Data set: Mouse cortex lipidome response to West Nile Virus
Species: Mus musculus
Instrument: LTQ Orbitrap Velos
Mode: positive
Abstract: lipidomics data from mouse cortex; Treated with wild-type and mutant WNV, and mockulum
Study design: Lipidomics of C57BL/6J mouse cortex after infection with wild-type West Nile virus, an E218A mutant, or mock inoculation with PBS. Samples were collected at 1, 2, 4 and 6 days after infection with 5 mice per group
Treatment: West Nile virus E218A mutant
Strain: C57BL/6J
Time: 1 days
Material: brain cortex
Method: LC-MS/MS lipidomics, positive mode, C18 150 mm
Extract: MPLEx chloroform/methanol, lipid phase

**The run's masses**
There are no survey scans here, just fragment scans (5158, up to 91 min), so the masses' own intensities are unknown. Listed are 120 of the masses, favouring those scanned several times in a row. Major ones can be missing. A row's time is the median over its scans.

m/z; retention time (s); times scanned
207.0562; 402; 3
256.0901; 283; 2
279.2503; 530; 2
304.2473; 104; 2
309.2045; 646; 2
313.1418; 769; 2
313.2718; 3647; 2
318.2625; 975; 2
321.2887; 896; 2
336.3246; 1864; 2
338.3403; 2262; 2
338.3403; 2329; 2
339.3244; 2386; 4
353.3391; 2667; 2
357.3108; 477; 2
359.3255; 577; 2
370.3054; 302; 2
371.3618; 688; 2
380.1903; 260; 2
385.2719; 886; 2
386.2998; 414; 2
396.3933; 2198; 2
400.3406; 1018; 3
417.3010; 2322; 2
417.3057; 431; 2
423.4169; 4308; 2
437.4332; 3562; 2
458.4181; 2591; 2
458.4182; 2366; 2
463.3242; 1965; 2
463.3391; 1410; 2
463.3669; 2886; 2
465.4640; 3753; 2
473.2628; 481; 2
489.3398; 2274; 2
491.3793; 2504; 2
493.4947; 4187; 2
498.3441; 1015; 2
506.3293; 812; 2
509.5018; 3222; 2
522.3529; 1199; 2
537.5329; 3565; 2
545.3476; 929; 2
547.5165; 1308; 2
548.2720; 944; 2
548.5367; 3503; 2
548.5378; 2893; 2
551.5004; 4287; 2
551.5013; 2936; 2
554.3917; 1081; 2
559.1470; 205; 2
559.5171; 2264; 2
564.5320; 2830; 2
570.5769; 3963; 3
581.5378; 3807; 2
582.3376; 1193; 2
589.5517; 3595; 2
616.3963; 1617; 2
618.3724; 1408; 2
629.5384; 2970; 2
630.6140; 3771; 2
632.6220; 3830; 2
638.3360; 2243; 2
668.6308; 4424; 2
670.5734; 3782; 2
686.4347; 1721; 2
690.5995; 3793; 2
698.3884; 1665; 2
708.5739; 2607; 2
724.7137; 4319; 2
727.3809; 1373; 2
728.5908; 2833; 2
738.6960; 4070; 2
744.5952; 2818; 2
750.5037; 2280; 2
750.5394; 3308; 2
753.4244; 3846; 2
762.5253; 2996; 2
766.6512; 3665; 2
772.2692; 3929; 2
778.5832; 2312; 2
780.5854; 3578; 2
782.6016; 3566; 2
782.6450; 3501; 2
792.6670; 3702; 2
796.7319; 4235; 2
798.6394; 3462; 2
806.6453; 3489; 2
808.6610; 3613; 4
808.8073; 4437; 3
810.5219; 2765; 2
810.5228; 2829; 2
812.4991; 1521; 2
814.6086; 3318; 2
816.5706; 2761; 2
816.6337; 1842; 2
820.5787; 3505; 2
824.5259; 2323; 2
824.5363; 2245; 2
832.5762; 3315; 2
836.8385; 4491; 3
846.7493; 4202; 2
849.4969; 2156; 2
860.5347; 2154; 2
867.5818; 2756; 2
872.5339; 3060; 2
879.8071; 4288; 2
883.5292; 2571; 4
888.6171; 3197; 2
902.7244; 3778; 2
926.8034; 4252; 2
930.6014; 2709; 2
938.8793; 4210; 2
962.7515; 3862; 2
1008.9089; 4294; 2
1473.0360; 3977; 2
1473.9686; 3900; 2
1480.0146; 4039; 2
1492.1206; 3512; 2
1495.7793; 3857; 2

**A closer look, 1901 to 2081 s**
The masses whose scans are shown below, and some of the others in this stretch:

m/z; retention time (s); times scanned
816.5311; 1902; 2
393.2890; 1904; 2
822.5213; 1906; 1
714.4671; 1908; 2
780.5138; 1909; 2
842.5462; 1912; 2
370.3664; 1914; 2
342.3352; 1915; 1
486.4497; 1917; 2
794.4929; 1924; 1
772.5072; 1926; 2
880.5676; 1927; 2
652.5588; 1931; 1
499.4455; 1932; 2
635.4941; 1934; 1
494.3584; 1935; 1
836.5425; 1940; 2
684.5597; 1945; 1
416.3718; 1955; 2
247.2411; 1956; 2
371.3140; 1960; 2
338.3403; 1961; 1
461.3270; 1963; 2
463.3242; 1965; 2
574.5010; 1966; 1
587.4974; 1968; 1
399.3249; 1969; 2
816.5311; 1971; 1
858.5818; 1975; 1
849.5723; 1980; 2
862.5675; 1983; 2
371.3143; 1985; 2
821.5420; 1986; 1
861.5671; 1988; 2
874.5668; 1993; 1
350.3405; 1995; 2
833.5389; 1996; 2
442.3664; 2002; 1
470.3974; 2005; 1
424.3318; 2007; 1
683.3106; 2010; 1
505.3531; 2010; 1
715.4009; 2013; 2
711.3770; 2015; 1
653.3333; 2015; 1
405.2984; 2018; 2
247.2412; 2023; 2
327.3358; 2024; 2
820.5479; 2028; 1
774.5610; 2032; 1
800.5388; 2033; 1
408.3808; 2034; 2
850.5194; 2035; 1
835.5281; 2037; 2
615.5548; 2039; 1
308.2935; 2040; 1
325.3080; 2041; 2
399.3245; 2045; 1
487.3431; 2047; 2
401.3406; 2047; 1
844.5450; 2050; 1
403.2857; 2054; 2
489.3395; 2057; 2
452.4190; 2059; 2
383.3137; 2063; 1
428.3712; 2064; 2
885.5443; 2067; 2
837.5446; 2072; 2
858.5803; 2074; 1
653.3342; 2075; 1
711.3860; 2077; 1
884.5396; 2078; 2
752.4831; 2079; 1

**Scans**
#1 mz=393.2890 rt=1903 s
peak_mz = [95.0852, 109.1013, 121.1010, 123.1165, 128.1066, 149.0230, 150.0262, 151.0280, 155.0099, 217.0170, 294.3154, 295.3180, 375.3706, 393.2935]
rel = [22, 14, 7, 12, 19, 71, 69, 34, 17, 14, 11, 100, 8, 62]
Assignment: By mass alone: 123.1165 C9H15+, 121.1010 C9H13+, 109.1013 C8H13+, 95.0852 C7H11+.

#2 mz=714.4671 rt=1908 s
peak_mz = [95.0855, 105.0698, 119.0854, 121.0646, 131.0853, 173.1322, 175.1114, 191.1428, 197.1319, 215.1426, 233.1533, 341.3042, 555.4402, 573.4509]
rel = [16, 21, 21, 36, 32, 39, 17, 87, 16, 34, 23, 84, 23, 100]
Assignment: Best ion formula, uncertain: C38H69NO9P+.
Peaks:
95.0855 C7H11+
105.0698 C8H9+
119.0854 C9H11+
121.0646 C8H9O+
131.0853 C10H11+
173.1322 C13H17+
175.1114 C12H15O+
191.1428 C13H19O+
197.1319 C15H17+
215.1426 C15H19O+
233.1533 C15H21O2+
341.3042 C21H41O3+
555.4402 C36H59O4+
573.4509 C36H61O5+ loss of C2H8NO4P

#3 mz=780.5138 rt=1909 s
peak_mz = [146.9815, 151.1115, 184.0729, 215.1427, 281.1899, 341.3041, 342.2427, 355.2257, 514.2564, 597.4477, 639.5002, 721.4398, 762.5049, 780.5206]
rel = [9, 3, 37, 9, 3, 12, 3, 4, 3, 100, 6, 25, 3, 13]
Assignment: Best ion formula, uncertain: C43H75NO9P+.
Peaks:
184.0729 C5H15NO4P+
215.1427 C15H19O+
341.3041 C21H41O3+
355.2257 C23H31O3+
639.5002 C41H67O5+ loss of C2H8NO4P
721.4398 C40H66O9P+ loss of C3H9N
780.5206 C43H75NO9P+ (precursor)

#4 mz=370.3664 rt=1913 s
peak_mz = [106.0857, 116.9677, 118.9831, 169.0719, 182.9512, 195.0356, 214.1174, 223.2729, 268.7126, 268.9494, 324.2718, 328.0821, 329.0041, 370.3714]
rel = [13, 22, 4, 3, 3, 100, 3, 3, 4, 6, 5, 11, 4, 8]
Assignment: Best ion formula, uncertain: C23H48NO2+. A better scan would help confirm this. Much of the strong signal is not assigned to this ion.

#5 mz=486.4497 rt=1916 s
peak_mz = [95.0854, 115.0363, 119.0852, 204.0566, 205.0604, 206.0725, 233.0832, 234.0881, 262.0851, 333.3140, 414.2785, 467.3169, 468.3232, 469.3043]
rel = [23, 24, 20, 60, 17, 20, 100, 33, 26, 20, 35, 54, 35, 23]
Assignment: Best ion formula, uncertain: C29H60NO4+. A better scan would help confirm this.

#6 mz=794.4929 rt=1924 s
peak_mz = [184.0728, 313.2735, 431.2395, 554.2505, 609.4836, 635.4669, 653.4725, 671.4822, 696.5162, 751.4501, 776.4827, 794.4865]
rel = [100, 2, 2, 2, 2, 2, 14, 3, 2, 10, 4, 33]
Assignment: Best ion formula, uncertain: C43H73NO10P+.
Peaks:
184.0728 C5H15NO4P+
751.4501 C41H68O10P+ loss of C2H5N
776.4827 C43H71NO9P+ loss of H2O
794.4865 C43H73NO10P+ (precursor)

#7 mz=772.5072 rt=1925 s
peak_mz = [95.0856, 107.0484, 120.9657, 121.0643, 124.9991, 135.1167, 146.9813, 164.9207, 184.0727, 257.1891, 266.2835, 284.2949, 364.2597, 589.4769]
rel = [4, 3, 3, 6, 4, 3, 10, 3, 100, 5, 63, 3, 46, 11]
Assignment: A weak lead: PS 35:3, C41H74NO10P, [M+H]+.
Peaks:
95.0856 C7H11+
121.0643 C8H9O+
124.9991 C2H6O4P+
184.0727 C5H15NO4P+
257.1891 C18H25O+
266.2835 C18H36N+
364.2597 C18H39NO4P+

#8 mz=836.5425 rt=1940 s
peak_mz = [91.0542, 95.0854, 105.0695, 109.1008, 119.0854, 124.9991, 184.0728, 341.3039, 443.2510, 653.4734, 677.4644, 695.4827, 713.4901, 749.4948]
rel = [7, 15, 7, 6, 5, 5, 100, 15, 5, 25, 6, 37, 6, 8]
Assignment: Likely the lipid PS 40:6 (C46H78NO10P, [M+H]+).
Peaks:
91.0542 C7H7+
95.0854 C7H11+
105.0695 C8H9+
109.1008 C8H13+
119.0854 C9H11+
124.9991 C2H6O4P+
184.0728 C5H15NO4P+
341.3039 C21H41O3+
695.4827 C36H72O10P+ loss of C10H7N
713.4901 C43H70O6P+ loss of C3H9NO4

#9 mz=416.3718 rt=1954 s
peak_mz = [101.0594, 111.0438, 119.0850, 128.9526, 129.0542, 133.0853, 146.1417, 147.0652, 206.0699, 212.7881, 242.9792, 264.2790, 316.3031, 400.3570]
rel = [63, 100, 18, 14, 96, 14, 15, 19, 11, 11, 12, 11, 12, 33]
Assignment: Likely formula C24H46O4 ([M+NH4]+, ion C24H50NO4+).
Peaks:
101.0594 C5H9O2+
111.0438 C6H7O2+
119.0850 C9H11+
129.0542 C6H9O3+
147.0652 C6H11O4+
Chance of each structure for C24H46O4 [M+NH4]+:
6-octadecoxy-6-oxohexanoic acid, CCCCCCCCCCCCCCCCCCOC(=O)CCCCC(=O)O: 0.07
6-(16-methylheptadecoxy)-6-oxohexanoic acid, CC(C)CCCCCCCCCCCCCCCOC(=O)CCCCC(=O)O: 0.07
bis(7-methyloctyl) hexanedioate, CC(C)CCCCCCOC(=O)CCCCC(=O)OCCCCCCC(C)C: 0.06
other: 0.80

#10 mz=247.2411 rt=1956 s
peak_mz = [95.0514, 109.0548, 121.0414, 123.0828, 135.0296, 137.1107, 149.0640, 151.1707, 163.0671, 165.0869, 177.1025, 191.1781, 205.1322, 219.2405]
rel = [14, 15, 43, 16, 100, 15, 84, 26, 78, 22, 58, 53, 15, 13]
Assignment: Composition C18H31+; not identified further. A better scan would help confirm this. Much of the strong signal is not assigned to this ion.

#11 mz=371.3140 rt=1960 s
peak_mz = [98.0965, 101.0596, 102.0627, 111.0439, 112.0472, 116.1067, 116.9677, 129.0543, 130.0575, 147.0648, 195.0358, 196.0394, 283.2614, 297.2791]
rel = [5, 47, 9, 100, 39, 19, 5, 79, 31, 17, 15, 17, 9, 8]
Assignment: [M+H]+ of C22H42O4; best candidate, uncertain: Di(2-ethylhexyl) adipate, CCCCC(CC)COC(=O)CCCCC(=O)OCC(CC)CCCC.
Peaks:
101.0596 C5H9O2+
111.0439 C6H7O2+
129.0543 C6H9O3+
147.0648 C6H11O4+
283.2614 C18H35O2+ loss of C4H8O2
297.2791 C19H37O2+ loss of C3H6O2
Chance of each structure for C22H42O4 [M+H]+:
Di(2-ethylhexyl) adipate, CCCCC(CC)COC(=O)CCCCC(=O)OCC(CC)CCCC: 0.69
Dioctyl adipate, CCCCCCCCOC(=O)CCCCC(=O)OCCCCCCCC: 0.08
other: 0.23

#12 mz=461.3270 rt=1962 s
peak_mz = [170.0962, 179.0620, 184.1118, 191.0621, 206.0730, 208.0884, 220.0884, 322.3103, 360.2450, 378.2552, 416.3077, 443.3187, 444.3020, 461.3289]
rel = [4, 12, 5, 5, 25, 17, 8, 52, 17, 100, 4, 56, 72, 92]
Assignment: Precursor loses NH3 to 444.3020, H2O to 443.3187. Candidate ion formulas, none certain: C28H46ClN2O+, score 0.48.

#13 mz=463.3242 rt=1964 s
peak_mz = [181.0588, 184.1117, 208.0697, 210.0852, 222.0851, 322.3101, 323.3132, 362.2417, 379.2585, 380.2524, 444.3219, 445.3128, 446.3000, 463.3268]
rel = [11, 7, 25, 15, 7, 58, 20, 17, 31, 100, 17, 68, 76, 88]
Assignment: Precursor loses NH3 to 446.3000. Candidate ion formulas, none certain: C23H44N4NaO4+, score 0.15.

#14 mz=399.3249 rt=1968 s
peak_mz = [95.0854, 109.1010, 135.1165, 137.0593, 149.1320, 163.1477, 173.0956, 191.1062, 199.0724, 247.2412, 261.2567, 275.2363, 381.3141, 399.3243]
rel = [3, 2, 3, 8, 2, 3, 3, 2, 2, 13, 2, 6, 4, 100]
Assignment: Composition C27H43O2+; not identified further.
Peaks:
95.0854 C7H11+
109.1010 C8H13+
135.1165 C10H15+
137.0593 C8H9O2+
149.1320 C11H17+
163.1477 C12H19+
173.0956 C12H13O+
191.1062 C12H15O2+
247.2412 C18H31+ loss of C9H12O2
261.2567 C19H33+ loss of C8H10O2
275.2363 C19H31O+ loss of C8H12O
381.3141 C27H41O+ loss of H2O
399.3243 C27H43O2+ (precursor)
Chance of each structure for C27H42O2 [M+H]+:
CC(C)CCCC(C)C1CCC2C3CCC4=CC(=O)C(O)=CC4(C)C3CCC12C: 0.09
Cholest-4-ene-3,6-dione, (8x,9x,14x)-, CC(C)CCCC(C)C1CCC2C3CC(=O)C4=CC(=O)CCC4(C)C3CCC12C: 0.05
CC(CCCC(C)(C)O)C1CCC2C3CC=C4CC(=O)C=CC4(C)C3CCC12C: 0.04
CC(C)CCCC(C)C1CCC2C3CCC45OC4C(=O)C=CC5(C)C3CCC12C: 0.04
CC(C)CCCC(C)C1CCC2C3CCC4=CC(=O)CC(=O)C4(C)C3CCC12C (in silico): 0.03
other: 0.75

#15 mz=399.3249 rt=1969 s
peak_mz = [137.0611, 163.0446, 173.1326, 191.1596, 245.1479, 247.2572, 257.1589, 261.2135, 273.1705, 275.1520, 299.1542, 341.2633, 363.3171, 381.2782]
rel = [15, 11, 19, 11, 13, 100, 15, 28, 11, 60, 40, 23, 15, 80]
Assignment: Composition C27H43O2+; not identified further. A better scan would help confirm this. Much of the strong signal is not assigned to this ion.

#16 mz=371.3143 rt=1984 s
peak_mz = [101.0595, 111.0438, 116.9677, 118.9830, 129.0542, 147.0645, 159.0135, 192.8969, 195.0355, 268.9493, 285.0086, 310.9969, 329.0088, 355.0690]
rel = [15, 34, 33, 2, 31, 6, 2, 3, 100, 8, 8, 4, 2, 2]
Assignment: Composition C22H43O4+; not identified further. Much of the strong signal is not assigned to this ion.

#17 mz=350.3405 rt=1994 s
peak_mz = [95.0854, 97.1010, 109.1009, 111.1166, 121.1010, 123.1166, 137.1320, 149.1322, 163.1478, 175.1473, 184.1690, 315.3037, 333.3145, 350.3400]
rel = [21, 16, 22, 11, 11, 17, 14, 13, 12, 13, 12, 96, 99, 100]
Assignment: A weak lead: FA 23:2 amide, C23H43NO, [M+H]+.
Peaks:
95.0854 C7H11+
97.1010 C7H13+
109.1009 C8H13+
111.1166 C8H15+
121.1010 C9H13+
123.1166 C9H15+
137.1320 C10H17+
149.1322 C11H17+
163.1478 C12H19+ loss of C11H25NO
175.1473 C13H19+
184.1690 C11H22NO+ loss of C12H22
315.3037 C23H39+ loss of H2O + NH3
333.3145 C23H41O+ loss of NH3
350.3400 C23H44NO+ (precursor)

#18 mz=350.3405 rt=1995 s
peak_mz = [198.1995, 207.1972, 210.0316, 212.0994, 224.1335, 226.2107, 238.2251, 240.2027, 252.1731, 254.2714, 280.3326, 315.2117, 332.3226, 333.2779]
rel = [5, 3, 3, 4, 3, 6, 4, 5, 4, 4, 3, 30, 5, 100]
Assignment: Composition C23H44NO+; not identified further. A better scan would help confirm this. Much of the strong signal is not assigned to this ion.

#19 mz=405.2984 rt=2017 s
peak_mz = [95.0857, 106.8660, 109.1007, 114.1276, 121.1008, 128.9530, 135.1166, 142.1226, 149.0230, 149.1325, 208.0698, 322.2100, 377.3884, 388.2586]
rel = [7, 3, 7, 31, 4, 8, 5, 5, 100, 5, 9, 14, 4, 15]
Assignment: Best ion formula, uncertain: C25H41O4+.
Peaks:
95.0857 C7H11+
109.1007 C8H13+
135.1166 C10H15+
149.0230 C8H5O3+
149.1325 C11H17+

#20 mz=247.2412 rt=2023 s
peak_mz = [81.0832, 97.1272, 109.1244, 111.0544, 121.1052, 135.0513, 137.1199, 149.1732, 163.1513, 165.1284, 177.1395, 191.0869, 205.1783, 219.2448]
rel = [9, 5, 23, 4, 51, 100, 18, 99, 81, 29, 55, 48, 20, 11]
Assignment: Composition C18H31+; not identified further. A better scan would help confirm this. Much of the strong signal is not assigned to this ion.

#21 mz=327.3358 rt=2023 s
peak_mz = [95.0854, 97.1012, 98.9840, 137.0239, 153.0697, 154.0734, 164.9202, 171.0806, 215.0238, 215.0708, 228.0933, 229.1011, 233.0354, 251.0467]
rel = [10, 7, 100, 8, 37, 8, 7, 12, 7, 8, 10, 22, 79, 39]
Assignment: By mass alone: 97.1012 C7H13+, 95.0854 C7H11+.

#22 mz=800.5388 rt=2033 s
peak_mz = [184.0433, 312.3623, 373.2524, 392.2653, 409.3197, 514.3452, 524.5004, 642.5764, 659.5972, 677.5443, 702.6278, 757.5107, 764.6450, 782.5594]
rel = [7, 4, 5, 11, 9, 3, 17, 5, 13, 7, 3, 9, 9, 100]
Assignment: Best ion formula, uncertain: C43H79NO10P+. Much of the strong signal is not assigned to this ion.

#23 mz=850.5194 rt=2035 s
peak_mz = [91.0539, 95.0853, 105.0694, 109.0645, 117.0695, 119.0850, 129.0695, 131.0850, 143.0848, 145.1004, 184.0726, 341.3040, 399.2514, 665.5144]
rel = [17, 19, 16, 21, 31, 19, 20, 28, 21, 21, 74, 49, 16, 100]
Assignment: Lipid PS 40:7;O (C46H76NO11P, [M+H]+); chains and positions are not fixed.
Peaks:
91.0539 C7H7+
95.0853 C7H11+
105.0694 C8H9+
109.0645 C7H9O+
117.0695 C9H9+
119.0850 C9H11+
129.0695 C10H9+
131.0850 C10H11+
143.0848 C11H11+
145.1004 C11H13+
184.0726 C5H15NO4P+
341.3040 C21H41O3+
665.5144 C43H69O5+ loss of C3H8NO6P

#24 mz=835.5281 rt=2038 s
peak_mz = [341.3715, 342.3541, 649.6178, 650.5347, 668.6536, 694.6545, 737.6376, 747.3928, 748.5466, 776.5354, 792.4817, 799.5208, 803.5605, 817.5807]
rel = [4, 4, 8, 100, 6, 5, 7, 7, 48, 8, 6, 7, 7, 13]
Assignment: Best ion formula, uncertain: C48H76NaO10+.

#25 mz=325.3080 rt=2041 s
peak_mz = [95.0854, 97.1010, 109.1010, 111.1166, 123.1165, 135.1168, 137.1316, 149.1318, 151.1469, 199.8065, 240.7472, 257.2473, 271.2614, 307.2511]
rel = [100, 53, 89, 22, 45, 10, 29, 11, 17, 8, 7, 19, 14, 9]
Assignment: Best ion formula, uncertain: C21H41O2+.
Peaks:
95.0854 C7H11+
97.1010 C7H13+
109.1010 C8H13+
111.1166 C8H15+
123.1165 C9H15+
135.1168 C10H15+
137.1316 C10H17+ loss of C11H24O2
149.1318 C11H17+
151.1469 C11H19+ loss of C10H22O2
257.2473 C16H33O2+ loss of C5H8
271.2614 C17H35O2+ loss of C4H6

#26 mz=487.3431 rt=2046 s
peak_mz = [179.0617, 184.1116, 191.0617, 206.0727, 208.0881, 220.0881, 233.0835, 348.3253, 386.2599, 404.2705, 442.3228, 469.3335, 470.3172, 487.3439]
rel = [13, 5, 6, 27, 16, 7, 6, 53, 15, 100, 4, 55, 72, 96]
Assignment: Precursor loses NH3 to 470.3172, H2O to 469.3335. Candidate ion formulas, none certain: C30H48ClN2O+, score 0.34.

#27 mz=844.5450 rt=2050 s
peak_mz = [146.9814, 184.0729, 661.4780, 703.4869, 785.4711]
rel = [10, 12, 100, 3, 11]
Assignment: Likely the lipid PC 38:6;O (C46H80NO9P, [M+Na]+).
Peaks:
146.9814 C2H5NaO4P+
785.4711 C43H71NaO9P+ loss of C3H9N

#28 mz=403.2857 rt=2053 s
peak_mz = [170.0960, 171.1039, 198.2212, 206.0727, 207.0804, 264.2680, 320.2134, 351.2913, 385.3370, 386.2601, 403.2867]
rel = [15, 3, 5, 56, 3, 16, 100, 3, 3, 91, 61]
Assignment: Precursor loses NH3 to 386.2601. By mass alone: 170.0960 C12H12N+. Candidate ion formulas, none certain: C25H40ClN2+, score 0.38.

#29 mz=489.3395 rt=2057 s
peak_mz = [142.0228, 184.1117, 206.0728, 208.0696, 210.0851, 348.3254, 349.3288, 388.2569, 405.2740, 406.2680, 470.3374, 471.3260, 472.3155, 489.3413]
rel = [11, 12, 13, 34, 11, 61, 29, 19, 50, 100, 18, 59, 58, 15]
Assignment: Precursor loses NH3 to 472.3155.

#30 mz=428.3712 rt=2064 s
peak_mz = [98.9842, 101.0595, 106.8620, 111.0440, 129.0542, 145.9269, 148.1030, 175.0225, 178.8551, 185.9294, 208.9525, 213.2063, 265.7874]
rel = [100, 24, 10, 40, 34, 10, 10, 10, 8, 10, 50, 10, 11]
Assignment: By mass alone: 111.0440 C6H7O2+, 101.0595 C5H9O2+.

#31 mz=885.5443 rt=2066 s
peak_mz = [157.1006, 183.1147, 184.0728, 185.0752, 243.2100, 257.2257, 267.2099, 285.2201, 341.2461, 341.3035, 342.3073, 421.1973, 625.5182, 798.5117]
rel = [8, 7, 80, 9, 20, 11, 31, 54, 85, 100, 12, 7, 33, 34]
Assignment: By mass alone: 157.1006 C12H13+.

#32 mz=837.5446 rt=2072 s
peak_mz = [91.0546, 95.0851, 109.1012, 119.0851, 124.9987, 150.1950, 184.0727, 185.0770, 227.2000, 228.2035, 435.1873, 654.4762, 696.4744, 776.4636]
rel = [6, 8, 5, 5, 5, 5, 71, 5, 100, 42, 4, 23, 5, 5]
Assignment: A weak lead: PS 40:6, C46H78NO10P, [M+H]+. What was isolated is the M+1 isotope of that ion.

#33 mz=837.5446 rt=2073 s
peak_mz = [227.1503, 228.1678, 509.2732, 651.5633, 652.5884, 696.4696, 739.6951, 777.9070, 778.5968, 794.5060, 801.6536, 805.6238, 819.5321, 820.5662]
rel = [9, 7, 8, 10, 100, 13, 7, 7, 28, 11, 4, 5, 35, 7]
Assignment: Best ion formula, uncertain: C46H79NO10P+. What was isolated is the M+1 isotope of that ion.

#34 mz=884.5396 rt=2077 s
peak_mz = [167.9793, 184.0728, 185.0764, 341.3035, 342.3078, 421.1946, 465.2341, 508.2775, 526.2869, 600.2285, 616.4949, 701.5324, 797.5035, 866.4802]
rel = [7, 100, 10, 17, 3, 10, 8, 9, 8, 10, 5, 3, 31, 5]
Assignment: Best ion formula, uncertain: C50H79NO10P+. A better scan would help confirm this.
Peaks:
184.0728 C5H15NO4P+
341.3035 C21H41O3+
421.1946 C33H25+
616.4949 C38H66NO5+

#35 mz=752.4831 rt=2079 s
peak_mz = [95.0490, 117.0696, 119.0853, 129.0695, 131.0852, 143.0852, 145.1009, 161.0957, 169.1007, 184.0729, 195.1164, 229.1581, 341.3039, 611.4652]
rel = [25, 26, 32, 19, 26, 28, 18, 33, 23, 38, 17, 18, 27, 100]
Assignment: Composition C41H71NO9P+; not identified further.
Peaks:
95.0490 C6H7O+
117.0696 C9H9+
119.0853 C9H11+
129.0695 C10H9+
131.0852 C10H11+
143.0852 C11H11+
145.1009 C11H13+
161.0957 C11H13O+
169.1007 C13H13+
184.0729 C5H15NO4P+
195.1164 C15H15+
229.1581 C16H21O+
341.3039 C21H41O3+
611.4652 C39H63O5+ loss of C2H8NO4P

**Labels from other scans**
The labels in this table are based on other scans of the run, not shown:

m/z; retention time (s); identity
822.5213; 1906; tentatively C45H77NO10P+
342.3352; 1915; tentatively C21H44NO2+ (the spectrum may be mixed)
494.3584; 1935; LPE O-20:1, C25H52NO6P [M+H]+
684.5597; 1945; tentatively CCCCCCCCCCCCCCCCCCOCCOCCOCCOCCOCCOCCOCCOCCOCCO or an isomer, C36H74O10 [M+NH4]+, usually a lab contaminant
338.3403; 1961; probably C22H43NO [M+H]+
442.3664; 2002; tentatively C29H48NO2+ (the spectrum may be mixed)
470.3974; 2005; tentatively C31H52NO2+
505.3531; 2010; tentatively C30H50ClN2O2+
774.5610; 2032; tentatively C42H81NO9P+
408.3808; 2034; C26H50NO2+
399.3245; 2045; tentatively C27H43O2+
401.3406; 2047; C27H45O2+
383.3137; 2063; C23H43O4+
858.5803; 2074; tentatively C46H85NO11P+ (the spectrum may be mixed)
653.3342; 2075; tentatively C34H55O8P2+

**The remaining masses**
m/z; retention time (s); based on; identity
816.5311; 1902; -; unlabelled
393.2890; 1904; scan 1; unlabelled
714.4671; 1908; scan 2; tentatively C38H69NO9P+
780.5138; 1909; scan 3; tentatively C43H75NO9P+
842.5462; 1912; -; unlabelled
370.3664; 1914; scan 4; tentatively C23H48NO2+ (the spectrum may be mixed)
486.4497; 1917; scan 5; tentatively C29H60NO4+
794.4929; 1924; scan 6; tentatively C43H73NO10P+
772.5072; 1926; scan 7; tentatively PS 35:3, C41H74NO10P [M+H]+
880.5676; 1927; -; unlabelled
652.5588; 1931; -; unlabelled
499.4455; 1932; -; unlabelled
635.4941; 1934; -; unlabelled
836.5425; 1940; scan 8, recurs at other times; likely PS 40:6, C46H78NO10P [M+H]+ (perhaps background, or a peak's tail)
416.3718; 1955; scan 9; probably C24H46O4 [M+NH4]+
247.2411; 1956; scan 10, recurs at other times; probably C18H31+ (the spectrum may be mixed) (perhaps background, or a peak's tail)
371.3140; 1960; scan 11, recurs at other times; tentatively Di(2-ethylhexyl) adipate, C22H42O4 [M+H]+, usually a lab contaminant (perhaps background, or a peak's tail)
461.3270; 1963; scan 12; unlabelled
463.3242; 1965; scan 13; unlabelled
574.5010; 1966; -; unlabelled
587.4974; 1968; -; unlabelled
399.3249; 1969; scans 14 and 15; C27H43O2+
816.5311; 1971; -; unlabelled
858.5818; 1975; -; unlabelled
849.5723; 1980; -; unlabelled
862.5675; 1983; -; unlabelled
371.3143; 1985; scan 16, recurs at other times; probably C22H43O4+ (the spectrum may be mixed) (perhaps background, or a peak's tail)
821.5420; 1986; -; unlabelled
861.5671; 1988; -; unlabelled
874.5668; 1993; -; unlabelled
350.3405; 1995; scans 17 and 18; tentatively FA 23:2 amide, C23H43NO [M+H]+, usually a lab contaminant
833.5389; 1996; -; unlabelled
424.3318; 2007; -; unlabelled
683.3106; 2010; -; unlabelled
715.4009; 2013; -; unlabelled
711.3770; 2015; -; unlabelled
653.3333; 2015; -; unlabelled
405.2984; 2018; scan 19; tentatively C25H41O4+
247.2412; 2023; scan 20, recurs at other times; probably C18H31+ (the spectrum may be mixed) (perhaps background, or a peak's tail)
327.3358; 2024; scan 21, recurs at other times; unlabelled (perhaps background, or a peak's tail)
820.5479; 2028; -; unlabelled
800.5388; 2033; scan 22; tentatively C43H79NO10P+ (the spectrum may be mixed)
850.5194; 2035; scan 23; PS 40:7;O, C46H76NO11P [M+H]+
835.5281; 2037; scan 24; tentatively C48H76NaO10+
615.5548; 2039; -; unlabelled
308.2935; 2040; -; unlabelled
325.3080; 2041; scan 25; tentatively C21H41O2+
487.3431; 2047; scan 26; unlabelled
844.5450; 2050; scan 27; likely PC 38:6;O, C46H80NO9P [M+Na]+
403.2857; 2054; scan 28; unlabelled
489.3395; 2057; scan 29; unlabelled
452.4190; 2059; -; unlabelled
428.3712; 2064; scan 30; unlabelled
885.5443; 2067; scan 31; unlabelled
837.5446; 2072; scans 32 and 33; perhaps an isotope peak of C46H79NO10P+
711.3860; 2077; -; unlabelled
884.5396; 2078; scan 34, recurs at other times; tentatively C50H79NO10P+ (perhaps background, or a peak's tail)
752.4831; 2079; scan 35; C41H71NO9P+